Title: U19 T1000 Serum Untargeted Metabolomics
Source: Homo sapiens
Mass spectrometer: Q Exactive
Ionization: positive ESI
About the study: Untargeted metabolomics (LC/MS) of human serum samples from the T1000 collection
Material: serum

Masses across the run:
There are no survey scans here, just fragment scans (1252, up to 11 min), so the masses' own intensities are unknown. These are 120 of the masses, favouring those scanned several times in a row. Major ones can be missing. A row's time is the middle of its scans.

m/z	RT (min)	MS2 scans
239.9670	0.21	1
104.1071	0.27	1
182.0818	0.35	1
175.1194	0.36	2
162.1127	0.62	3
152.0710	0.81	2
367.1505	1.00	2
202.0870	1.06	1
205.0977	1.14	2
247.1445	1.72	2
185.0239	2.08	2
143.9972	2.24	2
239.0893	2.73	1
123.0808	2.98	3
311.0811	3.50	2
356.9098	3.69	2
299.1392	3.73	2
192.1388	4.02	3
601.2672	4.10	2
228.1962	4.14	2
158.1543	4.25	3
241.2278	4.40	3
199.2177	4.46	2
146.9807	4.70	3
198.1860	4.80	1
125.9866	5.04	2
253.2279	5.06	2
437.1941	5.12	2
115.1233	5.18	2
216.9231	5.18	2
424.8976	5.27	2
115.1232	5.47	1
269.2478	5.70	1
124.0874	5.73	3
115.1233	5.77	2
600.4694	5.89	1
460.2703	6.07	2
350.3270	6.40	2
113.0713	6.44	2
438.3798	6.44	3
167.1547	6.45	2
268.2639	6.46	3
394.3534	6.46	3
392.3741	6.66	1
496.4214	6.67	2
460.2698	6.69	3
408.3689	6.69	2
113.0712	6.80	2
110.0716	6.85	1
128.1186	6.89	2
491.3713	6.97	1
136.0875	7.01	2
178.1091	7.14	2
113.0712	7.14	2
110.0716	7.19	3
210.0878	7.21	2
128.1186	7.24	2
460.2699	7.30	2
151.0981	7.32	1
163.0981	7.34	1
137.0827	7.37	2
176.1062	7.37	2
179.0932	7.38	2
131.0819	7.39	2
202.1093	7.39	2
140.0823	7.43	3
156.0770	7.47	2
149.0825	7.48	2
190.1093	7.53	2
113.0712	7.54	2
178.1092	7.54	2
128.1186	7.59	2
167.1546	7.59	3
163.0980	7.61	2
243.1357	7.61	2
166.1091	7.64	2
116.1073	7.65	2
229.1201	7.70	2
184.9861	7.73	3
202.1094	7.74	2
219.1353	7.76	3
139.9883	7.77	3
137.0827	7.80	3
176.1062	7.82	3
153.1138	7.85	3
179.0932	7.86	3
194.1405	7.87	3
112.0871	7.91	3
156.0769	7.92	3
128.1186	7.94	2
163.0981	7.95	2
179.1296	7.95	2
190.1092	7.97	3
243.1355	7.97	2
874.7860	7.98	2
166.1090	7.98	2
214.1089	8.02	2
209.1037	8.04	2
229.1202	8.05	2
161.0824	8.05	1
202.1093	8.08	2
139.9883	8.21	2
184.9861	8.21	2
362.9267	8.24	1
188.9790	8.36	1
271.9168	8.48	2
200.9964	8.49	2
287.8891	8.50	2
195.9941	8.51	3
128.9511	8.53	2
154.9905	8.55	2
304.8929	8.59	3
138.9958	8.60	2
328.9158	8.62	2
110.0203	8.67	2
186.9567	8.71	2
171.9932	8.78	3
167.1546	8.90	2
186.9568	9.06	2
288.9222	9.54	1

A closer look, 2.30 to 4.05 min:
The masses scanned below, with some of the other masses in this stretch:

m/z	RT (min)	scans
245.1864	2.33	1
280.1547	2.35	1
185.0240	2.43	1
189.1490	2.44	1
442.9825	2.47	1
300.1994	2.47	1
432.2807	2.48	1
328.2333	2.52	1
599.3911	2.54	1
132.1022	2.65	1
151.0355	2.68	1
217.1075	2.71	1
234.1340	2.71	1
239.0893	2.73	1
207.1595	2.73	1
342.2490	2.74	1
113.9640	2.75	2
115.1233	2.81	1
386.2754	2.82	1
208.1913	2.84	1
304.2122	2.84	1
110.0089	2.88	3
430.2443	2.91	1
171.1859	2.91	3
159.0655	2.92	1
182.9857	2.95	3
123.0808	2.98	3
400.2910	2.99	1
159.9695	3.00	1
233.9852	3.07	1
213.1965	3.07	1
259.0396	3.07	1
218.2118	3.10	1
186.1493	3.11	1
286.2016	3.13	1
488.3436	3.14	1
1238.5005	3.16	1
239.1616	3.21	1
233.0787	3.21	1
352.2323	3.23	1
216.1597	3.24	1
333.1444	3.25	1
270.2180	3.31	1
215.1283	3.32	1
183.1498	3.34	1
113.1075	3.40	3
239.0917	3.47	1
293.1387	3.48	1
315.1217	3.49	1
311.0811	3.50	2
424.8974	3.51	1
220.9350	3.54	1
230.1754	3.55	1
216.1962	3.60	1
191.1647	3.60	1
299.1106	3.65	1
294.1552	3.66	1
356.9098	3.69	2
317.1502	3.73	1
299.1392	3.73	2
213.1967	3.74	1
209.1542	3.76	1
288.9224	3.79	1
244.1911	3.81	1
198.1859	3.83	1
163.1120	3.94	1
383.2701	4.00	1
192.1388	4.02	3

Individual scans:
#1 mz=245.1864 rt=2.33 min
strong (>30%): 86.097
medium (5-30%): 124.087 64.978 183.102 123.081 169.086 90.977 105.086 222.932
Ion C12H25N2O3+, likely [M+H]+ of C12H24N2O3; structure open. Confidence 0.96. Likely class: Carboxylic acids and derivatives.
Structure candidates for C12H24N2O3 [M+H]+, most likely first: Leucylleucine, CC(C)CC(N)C(=O)NC(CC(C)C)C(=O)O (0.35) | H-Leu-Ile-OH, CCC(C)C(NC(=O)C(N)CC(C)C)C(=O)O (0.05) | H-Ile-Leu-OH, CCC(C)C(N)C(=O)NC(CC(C)C)C(=O)O (0.04) | other (0.56)
Peak assignments: 123.081 C8H11O+ | 86.097 C5H12N+

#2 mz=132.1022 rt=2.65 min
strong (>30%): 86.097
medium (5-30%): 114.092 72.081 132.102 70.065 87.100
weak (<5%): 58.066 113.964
[M+H]+ of C6H13NO2; a weak lead is Leucine, CC(C)CC(N)C(=O)O or something close to it. Confidence 0.56. Likely class: Carboxylic acids and derivatives.
Peak assignments: 132.102 C6H14NO2+ (precursor) | 114.092 C6H12NO+ loss of H2O | 86.097 C5H12N+ loss of CH2O2 | 72.081 C4H10N+ loss of C2H4O2 | 70.065 C4H8N+ loss of C2H6O2 | 58.066 C3H8N+ loss of C3H6O2

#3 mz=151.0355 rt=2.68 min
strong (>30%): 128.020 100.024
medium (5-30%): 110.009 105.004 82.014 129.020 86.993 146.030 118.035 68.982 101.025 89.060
Probably not a sample metabolite as such: magnesium adduct ion, MgC5H7N2O2+. Confidence 0.79.

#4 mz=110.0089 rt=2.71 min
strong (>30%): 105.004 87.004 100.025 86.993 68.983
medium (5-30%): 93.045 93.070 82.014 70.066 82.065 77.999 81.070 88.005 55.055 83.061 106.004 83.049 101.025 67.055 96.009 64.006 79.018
Probably not a sample metabolite as such: magnesium adduct ion, MgC3H4NO2+. Confidence 0.96.

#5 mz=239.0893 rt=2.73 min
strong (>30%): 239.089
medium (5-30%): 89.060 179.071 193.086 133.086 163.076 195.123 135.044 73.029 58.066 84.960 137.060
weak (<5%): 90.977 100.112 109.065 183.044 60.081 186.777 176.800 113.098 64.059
Ion formula C10H16NaO5+; adduct and structure open. Another ion of the same compound would help confirm this. Confidence 0.91.
Peak assignments: 239.089 C10H16NaO5+ (precursor) | 179.071 C10H11O3+ | 163.076 C10H11O2+ | 137.060 C8H9O2+ | 135.044 C8H7O2+ | 133.086 C6H13O3+ | 109.065 C7H9O+ | 89.060 C4H9O2+ | 73.029 C3H5O2+

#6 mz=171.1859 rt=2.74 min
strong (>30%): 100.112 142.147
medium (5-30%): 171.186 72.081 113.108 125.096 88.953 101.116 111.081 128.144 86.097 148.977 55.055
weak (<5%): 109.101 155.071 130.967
Ion C10H23N2+, likely [M+H]+ of C10H22N2; structure open. Confidence 0.75.
Peak assignments: 171.186 C10H23N2+ (precursor) | 128.144 C8H18N+ loss of C2H5N | 113.108 C6H13N2+ loss of C4H10 | 100.112 C6H14N+ loss of C4H9N | 86.097 C5H12N+ loss of C5H11N | 72.081 C4H10N+ loss of C6H13N | 55.055 C4H7+

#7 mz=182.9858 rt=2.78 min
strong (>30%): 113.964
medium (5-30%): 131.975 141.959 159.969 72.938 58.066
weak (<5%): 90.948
Reads as inorganic or metal-containing ion. Confidence 0.80.

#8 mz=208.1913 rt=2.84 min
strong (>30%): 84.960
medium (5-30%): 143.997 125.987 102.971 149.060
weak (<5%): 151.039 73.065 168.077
Ion formula probably C10H26NO3+. This spectrum alone may not be enough to confirm it. Some main peaks are unassigned, so the spectrum may be mixed.

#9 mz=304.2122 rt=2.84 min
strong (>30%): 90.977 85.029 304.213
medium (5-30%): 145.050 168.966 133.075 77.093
Ion formula C15H30NO5+; adduct and structure open. A better scan would help confirm this.

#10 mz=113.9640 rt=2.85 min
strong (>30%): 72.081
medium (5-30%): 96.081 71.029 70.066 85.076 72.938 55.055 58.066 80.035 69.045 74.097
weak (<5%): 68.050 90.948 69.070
No annotation.

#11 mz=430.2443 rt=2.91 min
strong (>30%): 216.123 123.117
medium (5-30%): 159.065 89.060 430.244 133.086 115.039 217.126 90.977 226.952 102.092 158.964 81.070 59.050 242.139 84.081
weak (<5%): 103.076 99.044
Tentatively COC(=O)CCC(=O)OCCN1C(C)(C)CC(OC(=O)CCC(=O)OC)CC1(C)C (C21H35NO8, [M+H]+). Confidence 0.66.
Structure candidates for C21H35NO8 [M+H]+, most likely first: COC(=O)CCC(=O)OCCN1C(C)(C)CC(OC(=O)CCC(=O)OC)CC1(C)C (0.66) | other (0.34)
Peak assignments: 430.244 C21H36NO8+ (precursor) | 242.139 C12H20NO4+ | 216.123 C10H18NO4+ | 159.065 C7H11O4+ | 133.086 C6H13O3+ | 123.117 C9H15+ | 115.039 C5H7O3+ | 103.076 C5H11O2+ | 102.092 C5H12NO+ | 99.044 C5H7O2+ | 89.060 C4H9O2+ | 84.081 C5H10N+ | 81.070 C6H9+ | 59.050 C3H7O+

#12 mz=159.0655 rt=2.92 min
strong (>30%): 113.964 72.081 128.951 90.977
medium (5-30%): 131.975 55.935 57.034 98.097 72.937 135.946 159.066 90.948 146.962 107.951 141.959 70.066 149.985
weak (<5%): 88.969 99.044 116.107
Ion formula C7H11O4+; adduct and structure open. A better scan would help confirm this. Some main peaks are unassigned, so the spectrum may be mixed.

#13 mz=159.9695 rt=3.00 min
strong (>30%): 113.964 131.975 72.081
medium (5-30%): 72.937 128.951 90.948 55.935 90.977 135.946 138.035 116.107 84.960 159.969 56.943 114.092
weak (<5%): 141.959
Reads as inorganic or metal-containing ion. Confidence 0.80.

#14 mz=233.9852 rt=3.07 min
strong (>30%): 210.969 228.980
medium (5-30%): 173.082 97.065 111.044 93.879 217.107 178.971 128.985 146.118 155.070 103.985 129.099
Reads as inorganic or metal-containing ion. A better scan would help confirm this. Confidence 0.78.

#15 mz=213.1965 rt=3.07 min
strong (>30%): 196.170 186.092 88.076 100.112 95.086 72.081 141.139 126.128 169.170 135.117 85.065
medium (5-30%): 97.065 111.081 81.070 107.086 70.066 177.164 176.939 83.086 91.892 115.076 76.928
Ion formula probably C12H25N2O+. Confidence 0.61.
Peak assignments: 196.170 C12H22NO+ loss of NH3 | 169.170 C10H21N2+ loss of C2H4O | 141.139 C8H17N2+ loss of C4H8O | 135.117 C10H15+ | 126.128 C8H16N+ loss of C4H9NO | 111.081 C7H11O+ | 107.086 C8H11+ | 100.112 C6H14N+ | 97.065 C6H9O+ | 95.086 C7H11+ | 88.076 C4H10NO+ | 85.065 C5H9O+ | 83.086 C6H11+ | 81.070 C6H9+ | 72.081 C4H10N+ | 70.066 C4H8N+

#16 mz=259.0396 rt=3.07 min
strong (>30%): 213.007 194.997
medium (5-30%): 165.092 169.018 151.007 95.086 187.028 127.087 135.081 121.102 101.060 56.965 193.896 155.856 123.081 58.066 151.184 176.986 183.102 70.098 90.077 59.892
Low-mass fragments fit 123.081 C8H11O+, 101.060 C5H9O2+, 95.086 C7H11+, 58.066 C3H8N+.

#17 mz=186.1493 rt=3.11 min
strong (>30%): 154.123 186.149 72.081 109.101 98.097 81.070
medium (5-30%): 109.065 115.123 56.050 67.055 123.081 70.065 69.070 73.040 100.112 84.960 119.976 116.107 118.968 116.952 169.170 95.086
Ion C10H20NO2+, likely [M+H]+ of C10H19NO2; structure open. Confidence 0.88.
Structure candidates for C10H19NO2 [M+H]+, most likely first: methyl 2-[1-(aminomethyl)cyclohexyl]acetate, COC(=O)CC1(CN)CCCCC1 (0.23) | other (0.77)
Peak assignments: 186.149 C10H20NO2+ (precursor) | 154.123 C9H16NO+ loss of CH4O | 123.081 C8H11O+ | 116.107 C6H14NO+ loss of C4H6O | 109.101 C8H13+ loss of C2H7NO2 | 109.065 C7H9O+ | 100.112 C6H14N+ loss of C4H6O2 | 98.097 C6H12N+ loss of C4H8O2 | 95.086 C7H11+ loss of C3H9NO2 | 81.070 C6H9+ | 72.081 C4H10N+ | 70.065 C4H8N+ | 69.070 C5H9+ | 67.055 C5H7+ | 56.050 C3H6N+

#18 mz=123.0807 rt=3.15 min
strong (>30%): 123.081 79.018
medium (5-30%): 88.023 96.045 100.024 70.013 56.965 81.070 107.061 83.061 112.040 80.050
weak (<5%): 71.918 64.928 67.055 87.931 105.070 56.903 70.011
Ion C8H11O+, likely [M+H]+ of C8H10O; structure open.

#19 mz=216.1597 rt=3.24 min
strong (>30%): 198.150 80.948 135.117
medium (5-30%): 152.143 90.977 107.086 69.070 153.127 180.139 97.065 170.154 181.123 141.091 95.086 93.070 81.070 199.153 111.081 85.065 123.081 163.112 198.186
Ion formula C11H22NO3+; adduct and structure open. Confidence 1.00.
Peak assignments: 198.150 C11H20NO2+ loss of H2O | 181.123 C11H17O2+ loss of H2O + NH3 | 180.139 C11H18NO+ loss of 2 H2O | 170.154 C10H20NO+ loss of CH2O2 | 163.112 C11H15O+ loss of 2 H2O + NH3 | 153.127 C10H17O+ loss of CH5NO2 | 152.143 C10H18N+ loss of CH2O2 + H2O | 141.091 C8H13O2+ loss of C3H9NO | 135.117 C10H15+ | 123.081 C8H11O+ | 111.081 C7H11O+ | 107.086 C8H11+ | 97.065 C6H9O+ | 95.086 C7H11+ | 93.070 C7H9+ | 85.065 C5H9O+ | 81.070 C6H9+ | 69.070 C5H9+

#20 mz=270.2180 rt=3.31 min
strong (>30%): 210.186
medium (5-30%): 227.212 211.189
Ion C14H28N3O2+, likely [M+H]+ of C14H27N3O2; structure open. Confidence 0.90.
Peak assignments: 227.212 C13H27N2O+ loss of HNCO | 210.186 C13H24NO+ loss of CH4N2O

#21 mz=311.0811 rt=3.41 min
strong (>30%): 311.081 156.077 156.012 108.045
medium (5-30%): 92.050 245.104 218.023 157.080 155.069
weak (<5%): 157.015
Sulfadimethoxine, C12H14N4O4S, [M+H]+, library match (level 2). SMILES O(C)c1nc(NS(=O)(=O)c2ccc(N)cc2)cc(OC)n1 The isomer Sulfadoxine (COc1ncnc(NS(=O)(=O)c2ccc(N)cc2)c1OC) fits about as well. Compound class: Benzenoids / Benzene and substituted derivatives.
Peak assignments: 311.081 C12H15N4O4S+ (precursor) | 245.104 C12H13N4O2+ loss of H2O2S | 218.023 C6H8N3O4S+ loss of C6H7N | 156.077 C6H10N3O2+ | 156.012 C6H6NO2S+ | 108.045 C6H6NO+ | 92.050 C6H6N+

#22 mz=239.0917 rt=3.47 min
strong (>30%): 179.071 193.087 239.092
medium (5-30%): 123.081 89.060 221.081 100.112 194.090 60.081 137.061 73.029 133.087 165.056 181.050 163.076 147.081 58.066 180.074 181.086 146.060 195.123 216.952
Ion C12H15O5+, likely [M+H]+ of C12H14O5; structure open. Confidence 0.96.
Peak assignments: 239.092 C12H15O5+ (precursor) | 221.081 C12H13O4+ loss of H2O | 193.087 C11H13O3+ loss of CH2O2 | 181.086 C10H13O3+ loss of C2H2O2 | 181.050 C9H9O4+ loss of C3H6O | 179.071 C10H11O3+ loss of C2H4O2 | 165.056 C9H9O3+ loss of C3H6O2 | 163.076 C10H11O2+ loss of C2H4O3 | 147.081 C10H11O+ loss of C2H4O4 | 137.061 C8H9O2+ | 123.081 C8H11O+ | 89.060 C4H9O2+ | 73.029 C3H5O2+

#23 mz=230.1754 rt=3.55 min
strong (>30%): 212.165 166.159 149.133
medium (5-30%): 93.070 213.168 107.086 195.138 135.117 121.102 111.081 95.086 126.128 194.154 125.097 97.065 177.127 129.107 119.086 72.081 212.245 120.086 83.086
Ion formula C12H24NO3+; adduct and structure open. Confidence 1.00.
Peak assignments: 212.165 C12H22NO2+ loss of H2O | 195.138 C12H19O2+ loss of H2O + NH3 | 194.154 C12H20NO+ loss of 2 H2O | 177.127 C12H17O+ loss of 2 H2O + NH3 | 166.159 C11H20N+ loss of CH2O2 + H2O | 149.133 C11H17+ | 135.117 C10H15+ | 126.128 C8H16N+ | 125.097 C8H13O+ | 121.102 C9H13+ | 119.086 C9H11+ | 111.081 C7H11O+ | 107.086 C8H11+ | 97.065 C6H9O+ | 95.086 C7H11+ | 93.070 C7H9+ | 83.086 C6H11+ | 72.081 C4H10N+

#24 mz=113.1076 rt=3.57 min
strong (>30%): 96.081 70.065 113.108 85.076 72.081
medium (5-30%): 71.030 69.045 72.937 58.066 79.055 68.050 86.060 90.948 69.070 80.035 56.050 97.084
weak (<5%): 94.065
Ion formula C6H13N2+; adduct and structure open. Confidence 1.00.
Peak assignments: 113.108 C6H13N2+ (precursor) | 96.081 C6H10N+ loss of NH3 | 85.076 C4H9N2+ loss of C2H4 | 72.081 C4H10N+ loss of C2H3N | 70.065 C4H8N+ loss of C2H5N | 69.070 C5H9+ loss of CH4N2 | 69.045 C3H5N2+ loss of C3H8 | 68.050 C4H6N+ loss of C2H7N | 58.066 C3H8N+ loss of C3H5N | 56.050 C3H6N+ loss of C3H7N

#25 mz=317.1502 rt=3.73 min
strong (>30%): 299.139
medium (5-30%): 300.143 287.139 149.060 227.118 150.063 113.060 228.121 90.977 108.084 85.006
Ion formula probably C17H21N2O4+. Confidence 0.53.
Peak assignments: 299.139 C17H19N2O3+ loss of H2O | 287.139 C16H19N2O3+ loss of CH2O | 227.118 C14H15N2O+ loss of C3H6O3 | 149.060 C9H9O2+ | 113.060 C6H9O2+

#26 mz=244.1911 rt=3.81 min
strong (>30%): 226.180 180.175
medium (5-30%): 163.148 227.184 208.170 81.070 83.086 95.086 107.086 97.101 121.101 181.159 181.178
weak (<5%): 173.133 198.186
Ion C13H26NO3+, likely [M+H]+ of C13H25NO3; structure open. Confidence 0.98. Likely class: Fatty Acyls.
Structure candidates for C13H25NO3 [M+H]+, most likely first: 13-amino-13-oxotridecanoic acid, NC(=O)CCCCCCCCCCCC(=O)O (in silico) (0.21) | other (0.79)
Peak assignments: 226.180 C13H24NO2+ loss of H2O | 208.170 C13H22NO+ loss of 2 H2O | 198.186 C12H24NO+ loss of CH2O2 | 181.159 C12H21O+ loss of CH5NO2 | 180.175 C12H22N+ loss of CH2O2 + H2O | 173.133 C13H17+ | 163.148 C12H19+ | 121.101 C9H13+ | 107.086 C8H11+ | 97.101 C7H13+ | 95.086 C7H11+ | 83.086 C6H11+ | 81.070 C6H9+

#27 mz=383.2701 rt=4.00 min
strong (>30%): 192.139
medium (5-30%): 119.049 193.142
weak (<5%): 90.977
Ion formula C24H35N2O2+; adduct and structure open. Confidence 1.00. Likely class: Benzene and substituted derivatives.
Peak assignments: 192.139 C12H18NO+ | 119.049 C8H7O+

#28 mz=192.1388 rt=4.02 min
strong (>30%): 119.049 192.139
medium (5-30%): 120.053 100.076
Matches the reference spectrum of DEET. Formula C12H17NO, ion [M+H]+, structure CCN(CC)C(=O)c1cccc(C)c1. (Benzene and substituted derivatives).
Peak assignments: 192.139 C12H18NO+ (precursor) | 119.049 C8H7O+ loss of C4H11N | 100.076 C5H10NO+ loss of C7H8

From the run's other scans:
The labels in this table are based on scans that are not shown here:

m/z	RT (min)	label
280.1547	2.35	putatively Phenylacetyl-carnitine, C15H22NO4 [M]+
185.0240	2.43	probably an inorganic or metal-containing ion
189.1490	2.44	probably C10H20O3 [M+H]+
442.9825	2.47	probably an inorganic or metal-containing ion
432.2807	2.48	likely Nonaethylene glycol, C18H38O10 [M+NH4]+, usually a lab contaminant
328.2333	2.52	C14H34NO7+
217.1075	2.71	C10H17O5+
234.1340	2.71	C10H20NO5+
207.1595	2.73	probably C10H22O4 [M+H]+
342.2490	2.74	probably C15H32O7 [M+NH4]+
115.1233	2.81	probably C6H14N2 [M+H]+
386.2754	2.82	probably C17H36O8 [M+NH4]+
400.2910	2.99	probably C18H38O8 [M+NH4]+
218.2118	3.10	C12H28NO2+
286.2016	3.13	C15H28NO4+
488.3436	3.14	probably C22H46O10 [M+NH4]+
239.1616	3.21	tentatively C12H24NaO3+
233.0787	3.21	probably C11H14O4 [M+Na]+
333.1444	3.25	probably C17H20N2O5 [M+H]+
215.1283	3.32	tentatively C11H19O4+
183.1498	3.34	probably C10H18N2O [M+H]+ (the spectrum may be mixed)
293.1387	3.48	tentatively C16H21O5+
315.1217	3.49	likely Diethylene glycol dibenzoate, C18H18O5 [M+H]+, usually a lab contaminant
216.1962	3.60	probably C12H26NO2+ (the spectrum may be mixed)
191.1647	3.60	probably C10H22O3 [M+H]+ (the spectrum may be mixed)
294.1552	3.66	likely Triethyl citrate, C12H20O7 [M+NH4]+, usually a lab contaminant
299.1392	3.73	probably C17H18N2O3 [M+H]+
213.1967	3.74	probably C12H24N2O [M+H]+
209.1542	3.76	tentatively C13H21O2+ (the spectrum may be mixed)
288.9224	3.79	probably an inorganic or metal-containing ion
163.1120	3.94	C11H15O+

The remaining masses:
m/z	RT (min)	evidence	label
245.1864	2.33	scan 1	probably C12H24N2O3 [M+H]+
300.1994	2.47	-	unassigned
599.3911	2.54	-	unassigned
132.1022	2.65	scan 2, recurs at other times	tentatively Leucine or an isomer, C6H13NO2 [M+H]+ (perhaps background, or a peak's tail)
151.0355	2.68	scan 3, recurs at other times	probably a magnesium adduct ion (perhaps background, or a peak's tail)
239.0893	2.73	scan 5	probably C10H16NaO5+
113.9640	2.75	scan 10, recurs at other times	unassigned (perhaps background, or a peak's tail)
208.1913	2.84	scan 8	tentatively C10H26NO3+ (the spectrum may be mixed)
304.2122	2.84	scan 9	probably C15H30NO5+
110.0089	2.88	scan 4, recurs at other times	probably a magnesium adduct ion (perhaps background, or a peak's tail)
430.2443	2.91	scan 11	tentatively COC(=O)CCC(=O)OCCN1C(C)(C)CC(OC(=O)CCC(=O)OC)CC1(C)C, C21H35NO8 [M+H]+, usually a lab contaminant
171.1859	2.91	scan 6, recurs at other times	probably C10H22N2 [M+H]+ (perhaps background, or a peak's tail)
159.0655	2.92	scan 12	probably C7H11O4+ (the spectrum may be mixed)
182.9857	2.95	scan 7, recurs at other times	probably an inorganic or metal-containing ion (perhaps background, or a peak's tail)
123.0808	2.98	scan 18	probably C8H10O [M+H]+
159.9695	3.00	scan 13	probably an inorganic or metal-containing ion
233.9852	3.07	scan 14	probably an inorganic or metal-containing ion
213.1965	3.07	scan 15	tentatively C12H25N2O+
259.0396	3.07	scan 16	unassigned
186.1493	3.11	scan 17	probably C10H19NO2 [M+H]+
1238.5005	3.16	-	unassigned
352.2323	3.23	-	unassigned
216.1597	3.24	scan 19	C11H22NO3+
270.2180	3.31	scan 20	probably C14H27N3O2 [M+H]+
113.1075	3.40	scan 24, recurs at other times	C6H13N2+ (perhaps background, or a peak's tail)
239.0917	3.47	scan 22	probably C12H14O5 [M+H]+
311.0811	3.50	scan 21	putatively Sulfadimethoxine or an isomer, C12H14N4O4S [M+H]+, often an added standard
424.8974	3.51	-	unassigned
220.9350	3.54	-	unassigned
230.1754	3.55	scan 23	C12H24NO3+
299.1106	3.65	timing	probably [M+Na]+ of the molecule that gives 294.1552 (likely Triethyl citrate), usually a lab contaminant
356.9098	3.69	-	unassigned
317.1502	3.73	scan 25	tentatively C17H21N2O4+
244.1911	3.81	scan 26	probably C13H25NO3 [M+H]+
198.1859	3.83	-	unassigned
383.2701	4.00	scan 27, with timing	probably [2M+H]+ of the molecule that gives 192.1388 (putatively DEET)
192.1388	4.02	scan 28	putatively DEET, C12H17NO [M+H]+

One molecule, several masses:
- At 3.66 min, 2 masses probably come from one molecule, likely Triethyl citrate (C12H20O7), usually a lab contaminant: 294.1552 [M+NH4]+ and 299.1106 [M+Na]+.
- At 4.02 min, 2 masses probably come from one molecule, putatively DEET (C12H17NO): 192.1388 [M+H]+ and 383.2701 [2M+H]+.